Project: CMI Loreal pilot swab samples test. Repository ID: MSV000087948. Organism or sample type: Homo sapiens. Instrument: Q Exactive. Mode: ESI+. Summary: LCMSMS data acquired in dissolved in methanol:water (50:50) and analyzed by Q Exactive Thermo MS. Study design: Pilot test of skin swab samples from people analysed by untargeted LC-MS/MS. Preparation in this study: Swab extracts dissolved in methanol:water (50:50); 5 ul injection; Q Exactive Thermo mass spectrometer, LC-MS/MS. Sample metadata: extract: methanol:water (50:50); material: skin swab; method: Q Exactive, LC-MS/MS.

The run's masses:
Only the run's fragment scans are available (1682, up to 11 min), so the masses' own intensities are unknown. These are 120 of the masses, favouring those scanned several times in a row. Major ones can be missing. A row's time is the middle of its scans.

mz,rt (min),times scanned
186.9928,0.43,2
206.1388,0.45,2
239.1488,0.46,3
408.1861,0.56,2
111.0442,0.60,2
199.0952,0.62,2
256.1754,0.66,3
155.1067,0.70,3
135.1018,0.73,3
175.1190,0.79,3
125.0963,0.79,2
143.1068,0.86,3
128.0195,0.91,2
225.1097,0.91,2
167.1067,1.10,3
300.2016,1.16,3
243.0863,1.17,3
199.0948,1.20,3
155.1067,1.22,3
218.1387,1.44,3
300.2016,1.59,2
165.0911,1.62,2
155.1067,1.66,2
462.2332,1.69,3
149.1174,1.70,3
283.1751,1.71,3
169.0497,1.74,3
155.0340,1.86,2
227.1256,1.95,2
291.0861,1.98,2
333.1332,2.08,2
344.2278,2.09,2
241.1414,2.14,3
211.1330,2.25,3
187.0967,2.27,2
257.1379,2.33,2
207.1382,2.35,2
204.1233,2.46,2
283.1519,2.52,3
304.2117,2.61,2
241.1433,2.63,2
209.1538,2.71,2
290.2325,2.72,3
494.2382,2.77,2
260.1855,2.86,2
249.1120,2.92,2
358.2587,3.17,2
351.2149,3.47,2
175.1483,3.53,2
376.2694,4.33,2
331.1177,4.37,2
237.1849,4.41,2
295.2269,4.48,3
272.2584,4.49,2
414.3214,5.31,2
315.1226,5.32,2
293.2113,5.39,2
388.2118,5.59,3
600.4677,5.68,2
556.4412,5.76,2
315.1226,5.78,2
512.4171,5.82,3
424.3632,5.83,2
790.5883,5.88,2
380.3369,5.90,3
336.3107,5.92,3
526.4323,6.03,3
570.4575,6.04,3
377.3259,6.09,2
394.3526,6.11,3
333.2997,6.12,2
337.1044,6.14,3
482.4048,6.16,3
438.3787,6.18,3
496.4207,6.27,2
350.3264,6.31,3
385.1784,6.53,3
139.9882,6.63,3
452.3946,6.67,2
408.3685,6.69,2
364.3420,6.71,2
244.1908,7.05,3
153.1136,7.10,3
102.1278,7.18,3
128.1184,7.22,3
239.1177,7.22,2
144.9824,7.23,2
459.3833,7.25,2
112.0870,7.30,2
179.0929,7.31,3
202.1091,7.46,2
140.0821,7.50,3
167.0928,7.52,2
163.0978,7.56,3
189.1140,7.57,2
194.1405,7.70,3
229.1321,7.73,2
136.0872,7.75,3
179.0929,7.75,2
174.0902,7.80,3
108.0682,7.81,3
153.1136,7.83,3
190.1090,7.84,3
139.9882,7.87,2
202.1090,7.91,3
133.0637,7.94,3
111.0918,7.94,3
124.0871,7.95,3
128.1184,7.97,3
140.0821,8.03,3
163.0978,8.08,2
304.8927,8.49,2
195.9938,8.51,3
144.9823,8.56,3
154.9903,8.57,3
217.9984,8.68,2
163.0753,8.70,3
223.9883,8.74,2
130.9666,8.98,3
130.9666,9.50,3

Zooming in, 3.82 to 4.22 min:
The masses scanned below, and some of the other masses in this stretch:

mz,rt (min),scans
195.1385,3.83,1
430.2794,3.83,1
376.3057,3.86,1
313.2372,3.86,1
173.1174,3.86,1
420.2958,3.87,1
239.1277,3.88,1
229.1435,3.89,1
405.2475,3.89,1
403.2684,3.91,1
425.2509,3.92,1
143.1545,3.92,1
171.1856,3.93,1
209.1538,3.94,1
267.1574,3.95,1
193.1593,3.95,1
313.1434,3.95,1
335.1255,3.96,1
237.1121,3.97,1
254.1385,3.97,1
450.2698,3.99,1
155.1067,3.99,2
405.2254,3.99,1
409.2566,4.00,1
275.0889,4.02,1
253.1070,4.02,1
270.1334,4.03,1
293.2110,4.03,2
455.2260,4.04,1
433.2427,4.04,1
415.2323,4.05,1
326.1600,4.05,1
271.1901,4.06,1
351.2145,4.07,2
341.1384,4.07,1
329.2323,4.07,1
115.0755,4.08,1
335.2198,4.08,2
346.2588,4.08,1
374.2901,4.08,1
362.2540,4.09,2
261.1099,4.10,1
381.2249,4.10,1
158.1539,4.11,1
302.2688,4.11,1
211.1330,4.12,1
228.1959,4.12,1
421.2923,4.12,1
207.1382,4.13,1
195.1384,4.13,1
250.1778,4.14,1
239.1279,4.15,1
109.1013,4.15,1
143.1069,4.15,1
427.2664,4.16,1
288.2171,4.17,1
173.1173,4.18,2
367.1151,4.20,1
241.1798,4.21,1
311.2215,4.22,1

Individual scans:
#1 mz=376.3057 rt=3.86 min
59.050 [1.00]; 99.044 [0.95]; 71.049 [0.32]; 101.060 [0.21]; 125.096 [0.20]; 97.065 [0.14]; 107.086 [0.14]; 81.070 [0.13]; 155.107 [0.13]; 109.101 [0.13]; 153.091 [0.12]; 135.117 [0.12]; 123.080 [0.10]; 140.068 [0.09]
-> Likely formula C20H38O5 ([M+NH4]+, ion C20H42NO5+).
Peak assignments:
- 59.050 = C3H7O+
- 71.049 = C4H7O+
- 81.070 = C6H9+
- 97.065 = C6H9O+
- 99.044 = C5H7O2+
- 101.060 = C5H9O2+
- 107.086 = C8H11+
- 109.101 = C8H13+
- 123.080 = C8H11O+
- 125.096 = C8H13O+
- 135.117 = C10H15+
- 153.091 = C9H13O2+
- 155.107 = C9H15O2+

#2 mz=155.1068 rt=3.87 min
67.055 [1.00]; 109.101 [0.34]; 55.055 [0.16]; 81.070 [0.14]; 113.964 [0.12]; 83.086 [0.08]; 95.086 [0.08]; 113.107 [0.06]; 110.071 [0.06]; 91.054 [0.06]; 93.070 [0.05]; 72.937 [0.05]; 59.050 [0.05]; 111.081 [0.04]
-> The ion is C9H15O2+.
Peak assignments:
- 55.055 = C4H7+
- 59.050 = C3H7O+
- 67.055 = C5H7+
- 81.070 = C6H9+
- 83.086 = C6H11+
- 91.054 = C7H7+
- 93.070 = C7H9+
- 95.086 = C7H11+
- 109.101 = C8H13+
- 111.081 = C7H11O+

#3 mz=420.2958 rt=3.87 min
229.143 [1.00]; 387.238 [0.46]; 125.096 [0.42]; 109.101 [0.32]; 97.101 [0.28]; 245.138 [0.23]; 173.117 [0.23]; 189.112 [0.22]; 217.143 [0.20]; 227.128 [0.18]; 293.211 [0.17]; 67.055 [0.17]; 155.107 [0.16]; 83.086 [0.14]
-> Best ion formula, uncertain: C21H42NO7+. This ion alone may not settle the call.
Peak assignments:
- 67.055 = C5H7+
- 83.086 = C6H11+
- 97.101 = C7H13+
- 109.101 = C8H13+
- 125.096 = C8H13O+
- 155.107 = C9H15O2+
- 173.117 = C9H17O3+
- 189.112 = C9H17O4+
- 217.143 = C11H21O4+
- 227.128 = C12H19O4+
- 229.143 = C12H21O4+
- 245.138 = C12H21O5+
- 293.211 = C18H29O3+

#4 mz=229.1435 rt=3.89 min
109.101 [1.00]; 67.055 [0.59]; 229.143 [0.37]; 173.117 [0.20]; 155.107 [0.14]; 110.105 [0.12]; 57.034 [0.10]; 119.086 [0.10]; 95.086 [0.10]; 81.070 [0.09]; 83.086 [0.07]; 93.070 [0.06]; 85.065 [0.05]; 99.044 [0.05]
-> The ion is C12H21O4+.
Peak assignments:
- 57.034 = C3H5O+
- 67.055 = C5H7+
- 81.070 = C6H9+
- 83.086 = C6H11+
- 85.065 = C5H9O+
- 93.070 = C7H9+
- 95.086 = C7H11+
- 99.044 = C5H7O2+
- 109.101 = C8H13+
- 119.086 = C9H11+
- 155.107 = C9H15O2+
- 173.117 = C9H17O3+
- 229.143 = C12H21O4+ (precursor)

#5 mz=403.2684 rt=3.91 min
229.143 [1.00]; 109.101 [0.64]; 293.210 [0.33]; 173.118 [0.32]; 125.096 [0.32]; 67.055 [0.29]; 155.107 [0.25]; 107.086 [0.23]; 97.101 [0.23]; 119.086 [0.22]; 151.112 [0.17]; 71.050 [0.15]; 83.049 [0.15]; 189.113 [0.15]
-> Likely formula C21H38O7 ([M+H]+, ion C21H39O7+).
Peak assignments:
- 67.055 = C5H7+
- 71.050 = C4H7O+
- 83.049 = C5H7O+
- 97.101 = C7H13+
- 107.086 = C8H11+
- 109.101 = C8H13+
- 119.086 = C9H11+
- 125.096 = C8H13O+
- 151.112 = C10H15O+
- 155.107 = C9H15O2+
- 173.118 = C9H17O3+
- 189.113 = C9H17O4+
- 229.143 = C12H21O4+

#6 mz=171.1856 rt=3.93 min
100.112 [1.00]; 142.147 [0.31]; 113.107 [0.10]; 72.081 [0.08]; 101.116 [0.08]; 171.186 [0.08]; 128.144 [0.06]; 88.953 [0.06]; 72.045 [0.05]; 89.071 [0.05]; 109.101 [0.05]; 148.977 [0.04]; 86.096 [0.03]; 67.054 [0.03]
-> Likely formula C10H22N2 ([M+H]+, ion C10H23N2+).
Peak assignments:
- 72.081 = C4H10N+
- 100.112 = C6H14N+
- 113.107 = C6H13N2+
- 128.144 = C8H18N+
- 171.186 = C10H23N2+ (precursor)
Possible structures for C10H22N2 [M+H]+ (probability):
- N,N,N',N'-tetraethylethene-1,2-diamine, CCN(C=CN(CC)CC)CC (0.14)
- other (0.86)

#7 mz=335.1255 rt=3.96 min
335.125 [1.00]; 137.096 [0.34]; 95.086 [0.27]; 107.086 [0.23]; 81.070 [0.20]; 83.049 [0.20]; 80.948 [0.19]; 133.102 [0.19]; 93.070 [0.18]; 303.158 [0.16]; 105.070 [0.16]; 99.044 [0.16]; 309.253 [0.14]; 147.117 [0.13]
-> Likely formula C19H20O4 ([M+Na]+, ion C19H20NaO4+). This ion alone may not settle the call.
Peak assignments:
- 81.070 = C6H9+
- 83.049 = C5H7O+
- 93.070 = C7H9+
- 95.086 = C7H11+
- 99.044 = C5H7O2+
- 105.070 = C8H9+
- 107.086 = C8H11+
- 133.102 = C10H13+
- 137.096 = C9H13O+
- 147.117 = C11H15+
- 335.125 = C19H20NaO4+ (precursor)

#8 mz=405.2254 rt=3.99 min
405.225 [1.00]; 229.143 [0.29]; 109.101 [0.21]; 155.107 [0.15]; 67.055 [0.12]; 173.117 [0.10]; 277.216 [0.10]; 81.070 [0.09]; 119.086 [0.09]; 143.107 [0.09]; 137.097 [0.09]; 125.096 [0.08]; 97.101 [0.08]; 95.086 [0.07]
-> Small ions: 173.117 C9H17O3+, 155.107 C9H15O2+, 143.107 C8H15O2+, 137.097 C9H13O+, 125.096 C8H13O+, 119.086 C9H11+, 109.101 C8H13+, 97.101 C7H13+, 95.086 C7H11+, 81.070 C6H9+, 67.055 C5H7+. No confident formula. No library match.

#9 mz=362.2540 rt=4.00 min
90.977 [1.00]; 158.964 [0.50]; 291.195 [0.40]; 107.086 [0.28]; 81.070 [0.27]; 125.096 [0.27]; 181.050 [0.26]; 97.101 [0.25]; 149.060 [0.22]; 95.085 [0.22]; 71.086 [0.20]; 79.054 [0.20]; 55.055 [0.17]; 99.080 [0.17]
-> Likely formula C18H32O6 ([M+NH4]+, ion C18H36NO6+).
Peak assignments:
- 55.055 = C4H7+
- 71.086 = C5H11+
- 79.054 = C6H7+
- 81.070 = C6H9+
- 95.085 = C7H11+
- 97.101 = C7H13+
- 99.080 = C6H11O+
- 107.086 = C8H11+
- 125.096 = C8H13O+
- 149.060 = C9H9O2+
- 181.050 = C9H9O4+
- 291.195 = C18H27O3+

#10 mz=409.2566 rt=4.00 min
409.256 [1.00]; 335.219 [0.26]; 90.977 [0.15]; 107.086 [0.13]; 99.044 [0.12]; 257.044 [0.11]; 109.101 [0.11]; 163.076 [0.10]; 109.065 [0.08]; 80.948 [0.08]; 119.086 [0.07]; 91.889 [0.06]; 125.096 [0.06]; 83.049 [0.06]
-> Small ions: 125.096 C8H13O+, 119.086 C9H11+, 109.101 C8H13+, 109.065 C7H9O+, 107.086 C8H11+, 99.044 C5H7O2+, 83.049 C5H7O+. No confident formula. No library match.

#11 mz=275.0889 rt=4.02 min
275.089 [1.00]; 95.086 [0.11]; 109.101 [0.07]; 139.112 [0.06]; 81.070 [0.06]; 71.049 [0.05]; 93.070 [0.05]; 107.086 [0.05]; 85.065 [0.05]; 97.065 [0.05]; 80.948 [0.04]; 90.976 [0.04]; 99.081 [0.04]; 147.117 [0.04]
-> Best ion formula, uncertain: C13H16NaO5+.
Peak assignments:
- 71.049 = C4H7O+
- 81.070 = C6H9+
- 85.065 = C5H9O+
- 93.070 = C7H9+
- 95.086 = C7H11+
- 97.065 = C6H9O+
- 99.081 = C6H11O+
- 107.086 = C8H11+
- 109.101 = C8H13+
- 139.112 = C9H15O+
- 147.117 = C11H15+
- 275.089 = C13H16NaO5+ (precursor)
Possible structures for C13H16O5 [M+Na]+ (probability):
- CCOC(=O)C1CC(=O)C(=C(O)C2CC2)C(=O)C1 (0.10)
- other (0.90)

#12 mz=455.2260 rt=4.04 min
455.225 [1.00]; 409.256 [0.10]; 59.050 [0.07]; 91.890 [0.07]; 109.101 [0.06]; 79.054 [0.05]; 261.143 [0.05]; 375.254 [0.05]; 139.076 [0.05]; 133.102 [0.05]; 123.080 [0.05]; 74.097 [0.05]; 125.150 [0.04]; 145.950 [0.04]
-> The ion is C21H36NaO9+. A better scan would help confirm this.

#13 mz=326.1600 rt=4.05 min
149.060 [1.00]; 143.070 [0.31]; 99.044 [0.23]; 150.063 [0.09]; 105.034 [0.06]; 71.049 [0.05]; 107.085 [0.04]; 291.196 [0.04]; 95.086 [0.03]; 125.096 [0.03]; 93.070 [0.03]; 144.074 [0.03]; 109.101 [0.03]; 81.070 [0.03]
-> Likely formula C16H20O6 ([M+NH4]+, ion C16H24NO6+). Class: Benzene and substituted derivatives.
Peak assignments:
- 71.049 = C4H7O+
- 99.044 = C5H7O2+
- 105.034 = C7H5O+
- 107.085 = C8H11+
- 143.070 = C7H11O3+
- 149.060 = C9H9O2+
Possible structures for C16H20O6 [M+NH4]+ (probability):
- CC(=O)CCC(=O)OCCOCCOC(=O)c1ccccc1 (in silico) (0.20)
- other (0.80)

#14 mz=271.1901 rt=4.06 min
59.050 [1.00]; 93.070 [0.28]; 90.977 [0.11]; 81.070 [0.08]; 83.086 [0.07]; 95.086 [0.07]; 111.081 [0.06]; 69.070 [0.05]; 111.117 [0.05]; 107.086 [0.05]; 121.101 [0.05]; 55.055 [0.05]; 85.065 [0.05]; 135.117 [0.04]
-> Likely formula C15H26O4 ([M+H]+, ion C15H27O4+).
Peak assignments:
- 55.055 = C4H7+
- 59.050 = C3H7O+
- 69.070 = C5H9+
- 81.070 = C6H9+
- 83.086 = C6H11+
- 85.065 = C5H9O+
- 93.070 = C7H9+
- 95.086 = C7H11+
- 107.086 = C8H11+
- 111.081 = C7H11O+
- 111.117 = C8H15+
- 121.101 = C9H13+
- 135.117 = C10H15+

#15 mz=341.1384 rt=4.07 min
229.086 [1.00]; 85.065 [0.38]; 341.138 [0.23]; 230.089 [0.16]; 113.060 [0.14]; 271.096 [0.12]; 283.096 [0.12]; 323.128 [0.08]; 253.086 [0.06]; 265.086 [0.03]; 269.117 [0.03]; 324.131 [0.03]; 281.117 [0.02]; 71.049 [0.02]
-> The ion is C20H21O5+.
Peak assignments:
- 85.065 = C5H9O+
- 113.060 = C6H9O2+
- 229.086 = C14H13O3+
- 253.086 = C16H13O3+
- 271.096 = C16H15O4+
- 283.096 = C17H15O4+
- 323.128 = C20H19O4+
- 341.138 = C20H21O5+ (precursor)

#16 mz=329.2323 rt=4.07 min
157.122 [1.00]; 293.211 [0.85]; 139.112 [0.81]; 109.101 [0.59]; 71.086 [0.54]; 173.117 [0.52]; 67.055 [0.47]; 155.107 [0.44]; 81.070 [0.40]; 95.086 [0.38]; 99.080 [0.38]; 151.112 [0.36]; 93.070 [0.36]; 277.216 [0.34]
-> Likely formula C18H32O5 ([M+H]+, ion C18H33O5+).
Peak assignments:
- 67.055 = C5H7+
- 71.086 = C5H11+
- 81.070 = C6H9+
- 93.070 = C7H9+
- 95.086 = C7H11+
- 99.080 = C6H11O+
- 109.101 = C8H13+
- 139.112 = C9H15O+
- 151.112 = C10H15O+
- 155.107 = C9H15O2+
- 157.122 = C9H17O2+
- 173.117 = C9H17O3+
- 293.211 = C18H29O3+

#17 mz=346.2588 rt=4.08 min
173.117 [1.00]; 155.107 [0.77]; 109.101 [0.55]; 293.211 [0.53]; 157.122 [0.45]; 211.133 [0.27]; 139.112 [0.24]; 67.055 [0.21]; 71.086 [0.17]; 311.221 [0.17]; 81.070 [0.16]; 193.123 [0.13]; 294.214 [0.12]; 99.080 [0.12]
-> Appears at about the same time as scan 16, and the two masses fit one molecule, C18H32O5, as [M+H]+ there and [M+NH4]+ here. So this ion is probably C18H36NO5+.
Peak assignments:
- 67.055 = C5H7+
- 71.086 = C5H11+
- 81.070 = C6H9+
- 99.080 = C6H11O+
- 109.101 = C8H13+
- 139.112 = C9H15O+
- 155.107 = C9H15O2+
- 157.122 = C9H17O2+
- 173.117 = C9H17O3+
- 293.211 = C18H29O3+
- 311.221 = C18H31O4+

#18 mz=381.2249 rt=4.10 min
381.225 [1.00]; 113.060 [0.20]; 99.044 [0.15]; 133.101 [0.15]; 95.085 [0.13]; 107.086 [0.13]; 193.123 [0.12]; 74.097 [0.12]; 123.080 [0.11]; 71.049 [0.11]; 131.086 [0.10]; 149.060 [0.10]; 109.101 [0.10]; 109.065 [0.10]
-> Best ion formula, uncertain: C19H34NaO6+. This ion alone may not settle the call.
Peak assignments:
- 71.049 = C4H7O+
- 95.085 = C7H11+
- 99.044 = C5H7O2+
- 107.086 = C8H11+
- 109.065 = C7H9O+
- 109.101 = C8H13+
- 113.060 = C6H9O2+
- 123.080 = C8H11O+
- 131.086 = C10H11+
- 133.101 = C10H13+
- 149.060 = C9H9O2+
- 193.123 = C12H17O2+
- 381.225 = C19H34NaO6+ (precursor)

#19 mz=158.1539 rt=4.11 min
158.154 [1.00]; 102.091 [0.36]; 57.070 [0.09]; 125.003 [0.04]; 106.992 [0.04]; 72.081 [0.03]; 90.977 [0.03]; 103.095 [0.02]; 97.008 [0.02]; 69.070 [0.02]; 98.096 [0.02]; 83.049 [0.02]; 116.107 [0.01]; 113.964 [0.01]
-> The ion is C9H20NO+.
Peak assignments:
- 57.070 = C4H9+
- 69.070 = C5H9+
- 72.081 = C4H10N+
- 83.049 = C5H7O+
- 98.096 = C6H12N+
- 102.091 = C5H12NO+
- 158.154 = C9H20NO+ (precursor)

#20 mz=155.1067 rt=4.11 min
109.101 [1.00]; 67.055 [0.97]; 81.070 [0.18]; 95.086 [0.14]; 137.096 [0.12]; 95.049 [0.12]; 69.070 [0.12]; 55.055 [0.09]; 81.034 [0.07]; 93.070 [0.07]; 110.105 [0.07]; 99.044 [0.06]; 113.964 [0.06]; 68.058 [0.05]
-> The ion is C9H15O2+.
Peak assignments:
- 55.055 = C4H7+
- 67.055 = C5H7+
- 69.070 = C5H9+
- 81.034 = C5H5O+
- 81.070 = C6H9+
- 93.070 = C7H9+
- 95.049 = C6H7O+
- 95.086 = C7H11+
- 99.044 = C5H7O2+
- 109.101 = C8H13+
- 137.096 = C9H13O+

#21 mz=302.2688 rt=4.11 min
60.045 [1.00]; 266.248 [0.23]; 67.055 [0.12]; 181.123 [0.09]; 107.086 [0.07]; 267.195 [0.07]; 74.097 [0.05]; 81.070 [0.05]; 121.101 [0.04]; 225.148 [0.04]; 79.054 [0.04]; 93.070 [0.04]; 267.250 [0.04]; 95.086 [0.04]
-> Likely formula C17H35NO3 ([M+H]+, ion C17H36NO3+).
Peak assignments:
- 60.045 = C2H6NO+
- 67.055 = C5H7+
- 74.097 = C4H12N+
- 79.054 = C6H7+
- 81.070 = C6H9+
- 93.070 = C7H9+
- 95.086 = C7H11+
- 107.086 = C8H11+
- 121.101 = C9H13+
- 266.248 = C17H32NO+

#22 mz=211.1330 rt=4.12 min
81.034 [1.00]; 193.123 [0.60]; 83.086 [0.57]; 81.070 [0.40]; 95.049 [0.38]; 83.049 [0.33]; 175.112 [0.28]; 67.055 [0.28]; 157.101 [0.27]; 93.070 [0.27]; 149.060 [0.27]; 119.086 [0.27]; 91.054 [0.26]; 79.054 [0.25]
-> The ion is C12H19O3+.
Peak assignments:
- 67.055 = C5H7+
- 79.054 = C6H7+
- 81.034 = C5H5O+
- 81.070 = C6H9+
- 83.049 = C5H7O+
- 83.086 = C6H11+
- 91.054 = C7H7+
- 93.070 = C7H9+
- 95.049 = C6H7O+
- 119.086 = C9H11+
- 149.060 = C9H9O2+
- 157.101 = C12H13+
- 175.112 = C12H15O+
- 193.123 = C12H17O2+

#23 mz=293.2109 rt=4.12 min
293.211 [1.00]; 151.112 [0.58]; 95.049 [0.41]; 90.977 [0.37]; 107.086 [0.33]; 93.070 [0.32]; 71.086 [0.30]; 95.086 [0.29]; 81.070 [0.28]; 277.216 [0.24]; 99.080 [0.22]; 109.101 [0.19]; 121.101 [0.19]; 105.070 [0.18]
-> Comes out with scan 16, and together they fit one molecule, C18H32O5, as [M+H]+ there and [M+H-2H2O]+ here. That would make the ion C18H29O3+.
Peak assignments:
- 71.086 = C5H11+
- 81.070 = C6H9+
- 93.070 = C7H9+
- 95.049 = C6H7O+
- 95.086 = C7H11+
- 99.080 = C6H11O+
- 105.070 = C8H9+
- 107.086 = C8H11+
- 109.101 = C8H13+
- 121.101 = C9H13+
- 151.112 = C10H15O+
- 293.211 = C18H29O3+ (precursor)

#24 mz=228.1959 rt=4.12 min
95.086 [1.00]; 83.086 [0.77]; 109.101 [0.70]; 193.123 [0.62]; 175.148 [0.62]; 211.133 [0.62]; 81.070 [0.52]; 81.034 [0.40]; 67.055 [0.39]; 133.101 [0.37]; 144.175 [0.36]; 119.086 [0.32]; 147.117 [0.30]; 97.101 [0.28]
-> The ion is C13H26NO2+.
Peak assignments:
- 67.055 = C5H7+
- 81.034 = C5H5O+
- 81.070 = C6H9+
- 83.086 = C6H11+
- 95.086 = C7H11+
- 97.101 = C7H13+
- 109.101 = C8H13+
- 119.086 = C9H11+
- 133.101 = C10H13+
- 147.117 = C11H15+
- 175.148 = C13H19+

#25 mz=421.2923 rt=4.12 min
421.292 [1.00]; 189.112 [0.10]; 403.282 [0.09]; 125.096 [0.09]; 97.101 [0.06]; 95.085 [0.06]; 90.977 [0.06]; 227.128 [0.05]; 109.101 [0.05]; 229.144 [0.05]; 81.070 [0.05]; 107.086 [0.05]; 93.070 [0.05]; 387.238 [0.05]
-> Losses from the precursor: H2O to 403.282. Small ions: 125.096 C8H13O+, 109.101 C8H13+, 107.086 C8H11+, 97.101 C7H13+, 95.085 C7H11+, 93.070 C7H9+, 81.070 C6H9+. Candidate ion formulas, none certain: C23H42NaO5+ 0.47. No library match.

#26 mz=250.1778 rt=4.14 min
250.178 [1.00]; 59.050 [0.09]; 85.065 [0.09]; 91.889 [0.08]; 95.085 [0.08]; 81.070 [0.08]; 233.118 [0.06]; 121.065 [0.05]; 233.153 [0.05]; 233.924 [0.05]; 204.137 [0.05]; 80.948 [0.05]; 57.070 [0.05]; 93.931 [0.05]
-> The ion is C13H25NNaO2+. This ion alone may not settle the call.
Peak assignments:
- 57.070 = C4H9+
- 59.050 = C3H7O+
- 81.070 = C6H9+
- 85.065 = C5H9O+
- 95.085 = C7H11+
- 121.065 = C8H9O+
- 204.137 = C11H19NNaO+
- 250.178 = C13H25NNaO2+ (precursor)

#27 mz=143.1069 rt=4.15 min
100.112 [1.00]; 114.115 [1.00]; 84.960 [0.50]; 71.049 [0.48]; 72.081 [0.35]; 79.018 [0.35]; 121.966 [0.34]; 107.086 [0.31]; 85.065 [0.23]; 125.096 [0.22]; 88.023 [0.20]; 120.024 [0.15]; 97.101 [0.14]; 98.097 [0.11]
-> Likely formula C8H14O2 ([M+H]+, ion C8H15O2+). Some main peaks are unassigned, so the spectrum may be mixed.

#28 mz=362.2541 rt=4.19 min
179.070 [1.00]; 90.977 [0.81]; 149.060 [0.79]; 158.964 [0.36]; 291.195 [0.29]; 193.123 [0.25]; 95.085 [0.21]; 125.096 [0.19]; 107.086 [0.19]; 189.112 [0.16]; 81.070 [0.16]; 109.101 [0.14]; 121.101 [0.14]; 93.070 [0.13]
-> Likely formula C18H32O6 ([M+NH4]+, ion C18H36NO6+).
Peak assignments:
- 81.070 = C6H9+
- 93.070 = C7H9+
- 95.085 = C7H11+
- 107.086 = C8H11+
- 109.101 = C8H13+
- 121.101 = C9H13+
- 125.096 = C8H13O+
- 149.060 = C9H9O2+
- 179.070 = C10H11O3+
- 189.112 = C9H17O4+
- 193.123 = C12H17O2+
- 291.195 = C18H27O3+

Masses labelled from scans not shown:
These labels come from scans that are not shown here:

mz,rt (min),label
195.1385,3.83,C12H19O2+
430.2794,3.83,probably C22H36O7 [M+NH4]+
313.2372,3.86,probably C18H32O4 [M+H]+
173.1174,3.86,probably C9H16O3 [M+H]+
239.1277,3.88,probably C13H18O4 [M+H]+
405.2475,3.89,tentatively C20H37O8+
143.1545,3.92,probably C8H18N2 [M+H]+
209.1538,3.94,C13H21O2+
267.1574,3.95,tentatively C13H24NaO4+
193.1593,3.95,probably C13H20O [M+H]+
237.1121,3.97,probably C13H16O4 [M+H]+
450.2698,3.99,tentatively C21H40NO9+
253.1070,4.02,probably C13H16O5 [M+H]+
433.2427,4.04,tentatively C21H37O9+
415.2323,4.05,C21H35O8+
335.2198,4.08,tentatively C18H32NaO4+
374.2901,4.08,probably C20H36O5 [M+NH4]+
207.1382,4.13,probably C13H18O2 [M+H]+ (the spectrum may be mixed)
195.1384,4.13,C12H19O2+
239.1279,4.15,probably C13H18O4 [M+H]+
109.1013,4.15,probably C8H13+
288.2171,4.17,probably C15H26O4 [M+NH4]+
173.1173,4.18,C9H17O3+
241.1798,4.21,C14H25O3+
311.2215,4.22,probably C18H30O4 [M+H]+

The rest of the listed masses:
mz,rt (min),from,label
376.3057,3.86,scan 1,probably C20H38O5 [M+NH4]+
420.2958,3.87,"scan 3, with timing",probably [M+NH4]+ of the molecule that gives 403.2684 (C21H38O7)
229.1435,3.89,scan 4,C12H21O4+
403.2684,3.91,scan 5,probably C21H38O7 [M+H]+
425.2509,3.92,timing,probably [M+Na]+ of the molecule that gives 403.2684 (C21H38O7)
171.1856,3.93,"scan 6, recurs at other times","probably C10H22N2 [M+H]+ (perhaps background, or a peak's tail)"
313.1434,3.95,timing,probably [M+H]+ of the molecule that gives 335.1255 (C19H20O4)
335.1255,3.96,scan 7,probably C19H20O4 [M+Na]+
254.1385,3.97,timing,probably [M+NH4]+ of the molecule that gives 237.1121 (C13H16O4)
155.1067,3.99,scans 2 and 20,C9H15O2+
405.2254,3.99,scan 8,unknown
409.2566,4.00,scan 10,unknown
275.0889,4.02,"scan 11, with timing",probably [M+Na]+ of the molecule that gives 253.1070 (C13H16O5)
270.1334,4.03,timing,probably [M+NH4]+ of the molecule that gives 253.1070 (C13H16O5)
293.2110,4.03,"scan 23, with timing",probably [M+H-2H2O]+ of the molecule that gives 329.2323 (C18H32O5)
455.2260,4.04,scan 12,probably C21H36NaO9+
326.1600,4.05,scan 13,probably C16H20O6 [M+NH4]+
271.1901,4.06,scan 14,probably C15H26O4 [M+H]+
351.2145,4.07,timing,probably [M+Na]+ of the molecule that gives 329.2323 (C18H32O5)
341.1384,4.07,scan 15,C20H21O5+
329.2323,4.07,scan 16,probably C18H32O5 [M+H]+
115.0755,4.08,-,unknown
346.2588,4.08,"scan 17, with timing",probably [M+NH4]+ of the molecule that gives 329.2323 (C18H32O5)
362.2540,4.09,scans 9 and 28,probably C18H32O6 [M+NH4]+
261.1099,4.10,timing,probably [M+Na]+ of the molecule that gives 239.1279 (C13H18O4)
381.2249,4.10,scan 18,tentatively C19H34NaO6+
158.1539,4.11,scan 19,C9H20NO+
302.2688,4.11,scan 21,probably C17H35NO3 [M+H]+
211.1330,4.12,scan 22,C12H19O3+
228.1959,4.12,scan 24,C13H26NO2+
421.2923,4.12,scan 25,unknown
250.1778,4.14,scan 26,probably C13H25NNaO2+
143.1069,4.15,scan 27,probably C8H14O2 [M+H]+ (the spectrum may be mixed)
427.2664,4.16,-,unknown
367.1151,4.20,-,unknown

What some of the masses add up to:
- At 3.91 min, 3 masses probably come from one molecule, C21H38O7: 403.2684 [M+H]+, 425.2509 [M+Na]+ and 420.2958 [M+NH4]+.
- At 3.96 min, 2 masses probably come from one molecule, C19H20O4: 335.1255 [M+Na]+ and 313.1434 [M+H]+.
- At 3.97 min, 2 masses probably come from one molecule, C13H16O4: 237.1121 [M+H]+ and 254.1385 [M+NH4]+.
- At 4.02 min, 3 masses probably come from one molecule, C13H16O5: 253.1070 [M+H]+, 275.0889 [M+Na]+ and 270.1334 [M+NH4]+.
- At 4.07 min, 4 masses probably come from one molecule, C18H32O5: 329.2323 [M+H]+, 351.2145 [M+Na]+, 346.2588 [M+NH4]+ and 293.2110 [M+H-2H2O]+.
- At 4.15 min, 2 masses probably come from one molecule, C13H18O4: 239.1279 [M+H]+ and 261.1099 [M+Na]+.